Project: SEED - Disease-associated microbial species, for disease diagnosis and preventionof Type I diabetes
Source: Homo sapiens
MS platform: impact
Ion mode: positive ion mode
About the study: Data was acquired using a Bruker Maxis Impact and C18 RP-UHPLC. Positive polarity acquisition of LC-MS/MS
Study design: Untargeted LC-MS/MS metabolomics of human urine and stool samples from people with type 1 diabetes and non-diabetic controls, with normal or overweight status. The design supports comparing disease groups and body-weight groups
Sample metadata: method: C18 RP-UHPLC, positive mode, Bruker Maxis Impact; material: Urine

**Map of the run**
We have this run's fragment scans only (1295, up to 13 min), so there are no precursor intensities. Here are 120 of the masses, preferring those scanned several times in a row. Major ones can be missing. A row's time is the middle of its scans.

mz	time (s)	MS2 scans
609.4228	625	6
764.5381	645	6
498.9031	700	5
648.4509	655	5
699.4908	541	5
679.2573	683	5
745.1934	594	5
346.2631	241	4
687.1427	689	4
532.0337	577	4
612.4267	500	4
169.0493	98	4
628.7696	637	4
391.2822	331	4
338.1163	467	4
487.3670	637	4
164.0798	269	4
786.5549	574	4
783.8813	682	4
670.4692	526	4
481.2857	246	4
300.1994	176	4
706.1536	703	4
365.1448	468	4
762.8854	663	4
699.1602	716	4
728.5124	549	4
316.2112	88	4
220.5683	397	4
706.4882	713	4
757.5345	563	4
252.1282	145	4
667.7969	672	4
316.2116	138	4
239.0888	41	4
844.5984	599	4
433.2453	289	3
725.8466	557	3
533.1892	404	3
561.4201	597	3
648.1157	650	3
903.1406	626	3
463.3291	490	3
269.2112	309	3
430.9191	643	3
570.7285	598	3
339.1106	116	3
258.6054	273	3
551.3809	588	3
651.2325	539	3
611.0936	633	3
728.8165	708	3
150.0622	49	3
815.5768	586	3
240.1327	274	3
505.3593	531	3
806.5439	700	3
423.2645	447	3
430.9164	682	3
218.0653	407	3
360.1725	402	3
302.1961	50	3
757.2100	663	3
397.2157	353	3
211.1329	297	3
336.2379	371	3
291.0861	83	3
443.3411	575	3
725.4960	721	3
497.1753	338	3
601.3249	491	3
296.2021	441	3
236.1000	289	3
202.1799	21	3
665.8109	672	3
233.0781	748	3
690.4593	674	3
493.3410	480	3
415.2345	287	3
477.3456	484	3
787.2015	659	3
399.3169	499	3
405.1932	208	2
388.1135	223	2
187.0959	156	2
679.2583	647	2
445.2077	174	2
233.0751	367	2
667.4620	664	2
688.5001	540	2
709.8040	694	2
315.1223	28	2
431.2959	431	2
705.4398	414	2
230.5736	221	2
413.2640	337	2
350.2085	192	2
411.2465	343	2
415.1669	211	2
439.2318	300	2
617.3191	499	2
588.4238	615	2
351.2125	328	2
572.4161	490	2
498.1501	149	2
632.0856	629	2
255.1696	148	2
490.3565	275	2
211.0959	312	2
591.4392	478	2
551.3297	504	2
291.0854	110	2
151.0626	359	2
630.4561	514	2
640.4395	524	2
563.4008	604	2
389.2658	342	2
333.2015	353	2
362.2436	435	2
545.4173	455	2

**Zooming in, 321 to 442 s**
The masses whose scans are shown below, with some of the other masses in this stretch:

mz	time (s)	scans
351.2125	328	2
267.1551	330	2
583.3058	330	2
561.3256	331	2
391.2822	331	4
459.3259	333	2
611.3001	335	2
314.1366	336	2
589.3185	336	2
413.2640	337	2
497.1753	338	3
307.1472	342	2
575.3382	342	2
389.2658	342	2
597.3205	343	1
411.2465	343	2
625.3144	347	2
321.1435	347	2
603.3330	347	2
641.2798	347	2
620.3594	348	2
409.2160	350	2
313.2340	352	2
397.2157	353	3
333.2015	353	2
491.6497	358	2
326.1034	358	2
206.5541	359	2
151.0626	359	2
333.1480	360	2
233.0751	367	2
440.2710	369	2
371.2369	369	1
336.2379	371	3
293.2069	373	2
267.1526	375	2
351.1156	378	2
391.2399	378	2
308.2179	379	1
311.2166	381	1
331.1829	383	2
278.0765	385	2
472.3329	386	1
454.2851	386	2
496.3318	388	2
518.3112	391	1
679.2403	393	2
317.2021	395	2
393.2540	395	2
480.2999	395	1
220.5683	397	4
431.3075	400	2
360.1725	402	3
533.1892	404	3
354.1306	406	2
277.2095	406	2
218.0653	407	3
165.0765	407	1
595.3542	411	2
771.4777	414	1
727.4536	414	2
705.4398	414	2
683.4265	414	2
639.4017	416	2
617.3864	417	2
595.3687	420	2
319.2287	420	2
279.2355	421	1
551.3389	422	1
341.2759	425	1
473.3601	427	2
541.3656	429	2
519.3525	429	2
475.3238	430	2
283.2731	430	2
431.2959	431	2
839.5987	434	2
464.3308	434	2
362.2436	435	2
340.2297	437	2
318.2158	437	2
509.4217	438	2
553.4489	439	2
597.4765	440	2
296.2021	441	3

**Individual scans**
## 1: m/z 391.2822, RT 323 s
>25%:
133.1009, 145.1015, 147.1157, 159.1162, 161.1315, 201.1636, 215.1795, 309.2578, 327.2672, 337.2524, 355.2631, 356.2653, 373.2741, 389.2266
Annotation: C24H38O4, seen as [M+H]+. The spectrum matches 12-Ketolithocholic acid, CC(CCC(=O)O)C1CCC2C3CCC4CC(O)CCC4(C)C3CC(=O)C12C (MSI level 2). (Lipids and lipid-like molecules / Steroids and steroid derivatives).
Annotated peaks: 133.1009 C10H13+; 145.1015 C11H13+; 147.1157 C11H15+; 159.1162 C12H15+; 161.1315 C12H17+; 201.1636 C15H21+; 215.1795 C16H23+; 309.2578 C23H33+; 327.2672 C23H35O+ loss of CH2O2 + H2O; 337.2524 C24H33O+ loss of 3 H2O; 355.2631 C24H35O2+ loss of 2 H2O; 373.2741 C24H37O3+ loss of H2O

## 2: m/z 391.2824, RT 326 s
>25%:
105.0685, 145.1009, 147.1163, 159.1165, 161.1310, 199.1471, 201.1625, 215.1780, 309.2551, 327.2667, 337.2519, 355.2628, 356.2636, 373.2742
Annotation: Putatively 12-Ketolithocholic acid (C24H38O4, [M+H]+): CC(CCC(=O)O)C1CCC2C3CCC4CC(O)CCC4(C)C3CC(=O)C12C. Class: Lipids and lipid-like molecules / Steroids and steroid derivatives.
Annotated peaks: 105.0685 C8H9+; 145.1009 C11H13+; 147.1163 C11H15+; 159.1165 C12H15+; 161.1310 C12H17+; 199.1471 C15H19+; 201.1625 C15H21+; 215.1780 C16H23+; 309.2551 C23H33+; 327.2667 C23H35O+ loss of CH2O2 + H2O; 337.2519 C24H33O+ loss of 3 H2O; 355.2628 C24H35O2+ loss of 2 H2O; 373.2742 C24H37O3+ loss of H2O

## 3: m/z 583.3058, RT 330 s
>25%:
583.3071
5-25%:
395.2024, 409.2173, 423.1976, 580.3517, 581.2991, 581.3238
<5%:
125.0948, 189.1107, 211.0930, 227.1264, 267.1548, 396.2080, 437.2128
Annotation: Tentative composition C28H48NaO11+.
Annotated peaks: 189.1107 C9H17O4+; 211.0930 C9H16NaO4+; 267.1548 C13H24NaO4+; 409.2173 C20H34NaO7+; 423.1976 C20H32NaO8+; 437.2128 C21H34NaO8+; 583.3071 precursor

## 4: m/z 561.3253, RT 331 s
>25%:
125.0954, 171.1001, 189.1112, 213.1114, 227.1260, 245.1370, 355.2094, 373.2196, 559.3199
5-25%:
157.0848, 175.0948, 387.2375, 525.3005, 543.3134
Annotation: Tentative composition C28H49O11+. Confidence 0.83.
Annotated peaks: 125.0954 C8H13O+; 157.0848 C8H13O3+; 171.1001 C9H15O3+; 175.0948 C8H15O4+; 189.1112 C9H17O4+; 213.1114 C11H17O4+; 227.1260 C12H19O4+; 245.1370 C12H21O5+; 355.2094 C19H31O6+; 373.2196 C19H33O7+; 387.2375 C20H35O7+; 525.3005 C28H45O9+ loss of 2 H2O; 543.3134 C28H47O10+ loss of H2O

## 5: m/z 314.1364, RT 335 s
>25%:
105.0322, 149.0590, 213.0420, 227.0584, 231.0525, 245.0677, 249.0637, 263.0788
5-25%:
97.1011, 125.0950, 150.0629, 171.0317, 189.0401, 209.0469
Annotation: Small ions: 97.1011 C7H13+.

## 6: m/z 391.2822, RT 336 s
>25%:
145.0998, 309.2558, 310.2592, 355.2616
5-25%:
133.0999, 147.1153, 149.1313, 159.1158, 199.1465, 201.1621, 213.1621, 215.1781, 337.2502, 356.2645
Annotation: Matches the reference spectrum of 12-Ketolithocholic acid. Formula C24H38O4, ion [M+H]+, structure C(CC(=O)O)C(C)C1CCC2C3CCC4CC(O)CCC4(C)C3CC(=O)C12C.
Annotated peaks: 133.0999 C10H13+; 145.0998 C11H13+; 147.1153 C11H15+; 149.1313 C11H17+; 159.1158 C12H15+; 199.1465 C15H19+; 201.1621 C15H21+; 213.1621 C16H21+; 215.1781 C16H23+; 309.2558 C23H33+; 337.2502 C24H33O+ loss of 3 H2O; 355.2616 C24H35O2+ loss of 2 H2O

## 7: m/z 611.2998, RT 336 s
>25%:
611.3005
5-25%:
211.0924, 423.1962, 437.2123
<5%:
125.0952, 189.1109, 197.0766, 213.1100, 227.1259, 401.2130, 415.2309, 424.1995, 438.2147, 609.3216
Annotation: Tentative composition C29H48NaO12+.
Annotated peaks: 189.1109 C9H17O4+; 197.0766 C8H14NaO4+; 211.0924 C9H16NaO4+; 423.1962 C20H32NaO8+; 611.3005 precursor

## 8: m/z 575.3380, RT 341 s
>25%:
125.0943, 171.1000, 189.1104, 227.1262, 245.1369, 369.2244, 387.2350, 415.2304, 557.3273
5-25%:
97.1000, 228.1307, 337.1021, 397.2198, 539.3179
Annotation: Tentative composition C29H51O11+.
Annotated peaks: 97.1000 C7H13+; 125.0943 C8H13O+; 171.1000 C9H15O3+; 189.1104 C9H17O4+; 227.1262 C12H19O4+; 245.1369 C12H21O5+; 369.2244 C20H33O6+; 387.2350 C20H35O7+; 397.2198 C21H33O7+; 415.2304 C21H35O8+; 539.3179 C29H47O9+ loss of 2 H2O; 557.3273 C29H49O10+ loss of H2O

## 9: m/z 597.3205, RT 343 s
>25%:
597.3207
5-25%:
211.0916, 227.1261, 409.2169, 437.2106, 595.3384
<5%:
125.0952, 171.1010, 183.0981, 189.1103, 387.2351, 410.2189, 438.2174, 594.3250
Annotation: Composition C29H50NaO11+; not identified further. Confidence 0.98. Class: Glycerolipids.
Annotated peaks: 183.0981 C8H16NaO3+; 189.1103 C9H17O4+; 409.2169 C20H34NaO7+; 437.2106 C21H34NaO8+; 597.3207 precursor

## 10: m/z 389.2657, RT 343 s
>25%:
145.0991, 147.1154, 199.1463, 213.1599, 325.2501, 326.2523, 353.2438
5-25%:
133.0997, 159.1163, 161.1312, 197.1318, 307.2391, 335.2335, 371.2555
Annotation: Tentatively 3,12-Diketocholanic acid, CC(CCC(=O)O)C1CCC2C3CCC4CC(=O)CCC4(C)C3CC(=O)C12C (C24H36O4, [M+H]+). Confidence 0.69.
Annotated peaks: 133.0997 C10H13+; 147.1154 C11H15+; 159.1163 C12H15+; 161.1312 C12H17+; 197.1318 C15H17+; 199.1463 C15H19+; 307.2391 C23H31+; 325.2501 C23H33O+ loss of CH2O2 + H2O; 335.2335 C24H31O+ loss of 3 H2O; 353.2438 C24H33O2+ loss of 2 H2O; 371.2555 C24H35O3+ loss of H2O
Chance of each structure for C24H36O4 [M+H]+: 3,12-Diketocholanic acid, CC(CCC(=O)O)C1CCC2C3CCC4CC(=O)CCC4(C)C3CC(=O)C12C: 69%; 7,12-Dioxo-5beta-cholan-24-oic acid, CC(CCC(=O)O)C1CCC2C3C(=O)CC4CCCCC4(C)C3CC(=O)C12C: 3%; not listed: 28%

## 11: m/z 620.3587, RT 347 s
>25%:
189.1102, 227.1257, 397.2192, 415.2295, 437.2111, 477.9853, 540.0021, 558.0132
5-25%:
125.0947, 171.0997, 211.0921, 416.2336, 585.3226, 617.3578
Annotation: Tentative composition C30H54NO12+.
Annotated peaks: 125.0947 C8H13O+; 171.0997 C9H15O3+; 189.1102 C9H17O4+; 227.1257 C12H19O4+; 397.2192 C21H33O7+; 415.2295 C21H35O8+; 585.3226 C30H49O11+ loss of H2O + NH3

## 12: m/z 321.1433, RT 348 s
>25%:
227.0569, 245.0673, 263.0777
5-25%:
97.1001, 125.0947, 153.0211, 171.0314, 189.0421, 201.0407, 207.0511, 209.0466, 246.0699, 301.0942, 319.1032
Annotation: Small ions: 97.1001 C7H13+. Ranked ion formulas (unconfirmed): C16H21N2O5+ 0.11.

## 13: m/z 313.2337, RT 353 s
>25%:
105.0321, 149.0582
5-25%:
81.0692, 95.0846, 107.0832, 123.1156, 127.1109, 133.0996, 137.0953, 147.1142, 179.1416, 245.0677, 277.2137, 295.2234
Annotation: Composition C18H33O4+; not identified further. A better scan would help confirm this. Confidence 0.94.
Annotated peaks: 81.0692 C6H9+; 95.0846 C7H11+; 105.0321 C7H5O+; 123.1156 C9H15+; 127.1109 C8H15O+; 133.0996 C10H13+; 137.0953 C9H13O+; 149.0582 C9H9O2+; 179.1416 C12H19O+; 277.2137 C18H29O2+ loss of 2 H2O

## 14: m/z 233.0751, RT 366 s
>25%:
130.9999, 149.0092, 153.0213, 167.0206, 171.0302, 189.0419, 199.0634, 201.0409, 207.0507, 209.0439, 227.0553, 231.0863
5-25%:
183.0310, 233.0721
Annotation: Likely calcium adduct ion: CaC8H19NO2S+. A better scan would help confirm this. Confidence 0.66.

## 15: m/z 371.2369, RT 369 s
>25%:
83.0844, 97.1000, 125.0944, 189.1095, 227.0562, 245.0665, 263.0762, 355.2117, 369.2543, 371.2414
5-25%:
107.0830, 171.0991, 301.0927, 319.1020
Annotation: Small ions: 97.1000 C7H13+, 83.0844 C6H11+.

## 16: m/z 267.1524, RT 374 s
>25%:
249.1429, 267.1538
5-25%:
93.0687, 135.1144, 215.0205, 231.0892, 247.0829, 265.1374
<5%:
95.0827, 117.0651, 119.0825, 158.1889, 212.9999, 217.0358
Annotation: Mass differences fit H2O to 249.1429.

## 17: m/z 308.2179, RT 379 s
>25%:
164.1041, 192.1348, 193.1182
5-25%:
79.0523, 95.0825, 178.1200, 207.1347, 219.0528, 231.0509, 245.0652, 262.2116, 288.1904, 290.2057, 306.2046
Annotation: Mass differences fit H2O to 290.2057, CH2O2 to 262.2116.

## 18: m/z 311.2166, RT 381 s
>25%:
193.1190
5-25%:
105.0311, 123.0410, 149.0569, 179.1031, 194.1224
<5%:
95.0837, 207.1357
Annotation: Tentative composition C18H29O4+. The selected precursor is its M+2 isotope peak.

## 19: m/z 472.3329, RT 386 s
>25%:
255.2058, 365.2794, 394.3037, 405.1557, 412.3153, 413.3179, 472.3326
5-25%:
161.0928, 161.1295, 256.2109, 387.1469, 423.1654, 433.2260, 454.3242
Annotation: Mass differences fit H2O to 454.3242, C2H4O2 to 412.3153.

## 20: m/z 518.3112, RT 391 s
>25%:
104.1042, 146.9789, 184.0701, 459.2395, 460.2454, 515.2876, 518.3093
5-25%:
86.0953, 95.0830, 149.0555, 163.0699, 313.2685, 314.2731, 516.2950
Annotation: Mass differences fit C3H9N to 459.2395. Small ions: 86.0953 C5H12N+.

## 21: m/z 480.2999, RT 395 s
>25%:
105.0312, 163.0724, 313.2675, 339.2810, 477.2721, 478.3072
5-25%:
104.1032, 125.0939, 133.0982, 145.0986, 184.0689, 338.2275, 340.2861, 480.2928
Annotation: Mass differences fit C2H8NO4P to 339.2810.

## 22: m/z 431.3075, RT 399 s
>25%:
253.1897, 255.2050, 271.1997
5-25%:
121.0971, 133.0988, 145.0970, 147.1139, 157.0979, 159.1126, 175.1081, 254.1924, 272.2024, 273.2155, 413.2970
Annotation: Tentative composition C22H43N2O6+. A better scan would help confirm this. Confidence 0.50.
Annotated peaks: 121.0971 C4H13N2O2+; 133.0988 C5H13N2O2+; 145.0970 C6H13N2O2+; 147.1139 C6H15N2O2+; 157.0979 C7H13N2O2+; 159.1126 C7H15N2O2+; 175.1081 C7H15N2O3+; 253.1897 C14H25N2O2+; 255.2050 C14H27N2O2+; 271.1997 C14H27N2O3+; 273.2155 C14H29N2O3+; 413.2970 C22H41N2O5+ loss of H2O
Chance of each structure for C22H42N2O6 [M+H]+: N-3-hydroxy-13-methyl-hexadecanoyl glycyl-serine, CC(C)CCCCCCCCCCCC(O)CC(=O)NCC(=O)NC(CO)C(=O)O: 28%; not listed: 72%

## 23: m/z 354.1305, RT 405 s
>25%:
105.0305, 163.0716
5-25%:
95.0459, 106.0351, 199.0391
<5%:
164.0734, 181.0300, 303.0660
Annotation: Composition C18H21NNaO5+; not identified further. Another ion of the same compound would help confirm this. Confidence 0.93.
Annotated peaks: 95.0459 C4H8NaO+; 105.0305 C5H6NaO+; 163.0716 C8H12NaO2+

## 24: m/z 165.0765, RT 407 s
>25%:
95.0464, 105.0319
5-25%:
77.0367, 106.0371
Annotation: Ranked ion formulas (unconfirmed): C7H9N4O+ 0.09.

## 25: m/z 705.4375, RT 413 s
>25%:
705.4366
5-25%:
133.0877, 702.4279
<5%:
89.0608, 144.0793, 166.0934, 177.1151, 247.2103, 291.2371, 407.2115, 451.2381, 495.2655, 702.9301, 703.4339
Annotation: Small ions: 89.0608 C4H9O2+.

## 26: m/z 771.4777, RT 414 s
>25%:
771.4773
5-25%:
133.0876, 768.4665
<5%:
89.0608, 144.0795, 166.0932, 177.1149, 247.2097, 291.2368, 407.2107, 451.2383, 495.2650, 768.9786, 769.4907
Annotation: Small ions: 89.0608 C4H9O2+.

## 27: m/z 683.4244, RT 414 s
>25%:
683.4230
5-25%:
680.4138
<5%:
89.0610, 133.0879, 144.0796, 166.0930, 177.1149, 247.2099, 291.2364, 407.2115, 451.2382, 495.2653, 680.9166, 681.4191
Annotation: Small ions: 89.0610 C4H9O2+.

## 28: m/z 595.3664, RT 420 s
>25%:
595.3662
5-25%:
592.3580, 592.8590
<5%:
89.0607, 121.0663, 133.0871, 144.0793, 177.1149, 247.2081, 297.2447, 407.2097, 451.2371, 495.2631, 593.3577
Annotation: Small ions: 89.0607 C4H9O2+.

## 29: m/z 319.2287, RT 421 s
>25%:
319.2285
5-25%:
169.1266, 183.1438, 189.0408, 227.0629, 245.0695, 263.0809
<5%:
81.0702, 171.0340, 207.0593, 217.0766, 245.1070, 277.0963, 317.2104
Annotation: Tentative composition C18H32NaO3+. Another ion of the same compound would help confirm this.

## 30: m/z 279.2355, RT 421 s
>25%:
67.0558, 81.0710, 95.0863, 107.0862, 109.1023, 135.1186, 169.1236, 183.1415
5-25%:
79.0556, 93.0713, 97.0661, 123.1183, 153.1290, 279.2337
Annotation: Tentative composition C18H31O2+. Another ion of the same compound would help confirm this. Confidence 0.67.
Annotated peaks: 67.0558 C5H7+; 79.0556 C6H7+; 81.0710 C6H9+; 93.0713 C7H9+; 95.0863 C7H11+; 97.0661 C6H9O+; 107.0862 C8H11+; 109.1023 C8H13+; 123.1183 C9H15+; 135.1186 C10H15+; 153.1290 C10H17O+; 169.1236 C10H17O2+; 279.2337 precursor

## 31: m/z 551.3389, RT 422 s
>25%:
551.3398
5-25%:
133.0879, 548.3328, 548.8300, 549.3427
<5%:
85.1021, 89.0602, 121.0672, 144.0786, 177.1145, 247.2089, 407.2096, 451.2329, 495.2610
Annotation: Small ions: 89.0602 C4H9O2+, 85.1021 C6H13+.

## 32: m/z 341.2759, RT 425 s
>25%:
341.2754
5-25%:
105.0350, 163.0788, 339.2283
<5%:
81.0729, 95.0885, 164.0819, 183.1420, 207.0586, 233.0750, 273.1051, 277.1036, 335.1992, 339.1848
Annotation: Unknown.

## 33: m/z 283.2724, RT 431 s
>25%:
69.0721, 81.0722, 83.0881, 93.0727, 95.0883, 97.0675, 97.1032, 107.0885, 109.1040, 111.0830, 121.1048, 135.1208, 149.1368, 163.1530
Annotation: Unknown.

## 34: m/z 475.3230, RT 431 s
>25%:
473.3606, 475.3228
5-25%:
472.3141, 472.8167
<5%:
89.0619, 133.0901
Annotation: Tentative composition C27H43N2O5+. The call may need more than this one scan. Some main peaks are unassigned, so the spectrum may be mixed.

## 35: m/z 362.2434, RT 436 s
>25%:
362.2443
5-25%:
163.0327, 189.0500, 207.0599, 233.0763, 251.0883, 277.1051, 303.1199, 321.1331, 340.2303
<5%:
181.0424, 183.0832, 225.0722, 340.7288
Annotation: Likely calcium adduct ion: CaC17H39N2OCl+. Confidence 0.65.

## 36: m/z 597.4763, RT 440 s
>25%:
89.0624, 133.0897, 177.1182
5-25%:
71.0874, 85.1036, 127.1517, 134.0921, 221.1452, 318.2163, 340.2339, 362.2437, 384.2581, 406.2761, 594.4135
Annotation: Small ions: 71.0874 C5H11+.

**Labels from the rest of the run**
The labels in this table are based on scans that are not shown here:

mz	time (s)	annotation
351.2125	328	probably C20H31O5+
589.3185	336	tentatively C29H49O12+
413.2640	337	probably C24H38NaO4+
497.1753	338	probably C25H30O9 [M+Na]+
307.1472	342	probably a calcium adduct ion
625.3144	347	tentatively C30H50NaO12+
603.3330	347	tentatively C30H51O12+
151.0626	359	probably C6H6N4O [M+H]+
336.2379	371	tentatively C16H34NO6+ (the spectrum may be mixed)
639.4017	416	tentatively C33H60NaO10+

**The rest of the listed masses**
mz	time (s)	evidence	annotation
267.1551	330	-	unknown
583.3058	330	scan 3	tentatively C28H48NaO11+
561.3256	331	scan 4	tentatively C28H49O11+
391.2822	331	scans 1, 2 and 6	putatively 12-Ketolithocholic acid, C24H38O4 [M+H]+
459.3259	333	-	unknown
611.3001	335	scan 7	tentatively C29H48NaO12+
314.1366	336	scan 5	unknown
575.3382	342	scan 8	tentatively C29H51O11+
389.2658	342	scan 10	tentatively 3,12-Diketocholanic acid, C24H36O4 [M+H]+
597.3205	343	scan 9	C29H50NaO11+
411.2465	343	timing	probably [M+Na]+ of the molecule that gives 389.2658 (tentatively 3,12-Diketocholanic acid)
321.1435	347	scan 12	unknown
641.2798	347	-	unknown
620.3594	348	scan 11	tentatively C30H54NO12+
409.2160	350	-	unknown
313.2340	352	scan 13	probably C18H33O4+
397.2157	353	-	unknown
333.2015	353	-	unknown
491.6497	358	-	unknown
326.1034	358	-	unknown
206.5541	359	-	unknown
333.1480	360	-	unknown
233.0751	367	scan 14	probably a calcium adduct ion
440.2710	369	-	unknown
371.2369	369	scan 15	unknown
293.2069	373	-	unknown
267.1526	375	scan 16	unknown
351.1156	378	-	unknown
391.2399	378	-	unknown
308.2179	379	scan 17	unknown
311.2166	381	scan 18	perhaps an isotope peak of C18H29O4+
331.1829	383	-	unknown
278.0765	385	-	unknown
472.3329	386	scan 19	unknown
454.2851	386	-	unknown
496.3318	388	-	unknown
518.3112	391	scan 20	unknown
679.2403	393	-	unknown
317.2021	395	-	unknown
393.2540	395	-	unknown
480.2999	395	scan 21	unknown
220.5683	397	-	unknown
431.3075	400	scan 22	tentatively C22H43N2O6+
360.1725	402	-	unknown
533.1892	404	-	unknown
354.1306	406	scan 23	probably C18H21NNaO5+
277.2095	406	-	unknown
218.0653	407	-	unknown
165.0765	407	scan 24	unknown
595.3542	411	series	probably an ethoxylated polymer, in a series with steps of C2H4O
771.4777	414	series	probably an ethoxylated polymer, in a series with steps of C2H4O
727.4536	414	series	probably an ethoxylated polymer, in a series with steps of C2H4O
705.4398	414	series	probably an ethoxylated polymer, in a series with steps of C2H4O
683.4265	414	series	probably an ethoxylated polymer, in a series with steps of C2H4O
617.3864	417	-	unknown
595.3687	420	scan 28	unknown
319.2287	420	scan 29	tentatively C18H32NaO3+
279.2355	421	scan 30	tentatively C18H31O2+
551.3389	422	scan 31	unknown
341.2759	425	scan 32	unknown
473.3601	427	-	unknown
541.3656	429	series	probably an ethoxylated polymer, in a series with steps of C2H4O
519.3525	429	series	probably an ethoxylated polymer, in a series with steps of C2H4O
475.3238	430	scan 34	tentatively C27H43N2O5+ (the spectrum may be mixed)
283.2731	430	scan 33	unknown
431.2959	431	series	probably an ethoxylated polymer, in a series with steps of C2H4O
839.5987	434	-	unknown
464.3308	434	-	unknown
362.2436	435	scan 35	probably a calcium adduct ion, in a PEG-type series, so probably a contaminant
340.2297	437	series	probably an ethoxylated polymer, in a series with steps of C2H4O
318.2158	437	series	probably an ethoxylated polymer, in a series with steps of C2H4O
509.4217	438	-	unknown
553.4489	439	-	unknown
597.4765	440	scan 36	unknown
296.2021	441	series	probably an ethoxylated polymer, in a series with steps of C2H4O

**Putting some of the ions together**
- At 342 s, 2 masses probably come from one molecule, tentatively 3,12-Diketocholanic acid (C24H36O4): 389.2658 [M+H]+ and 411.2465 [M+Na]+.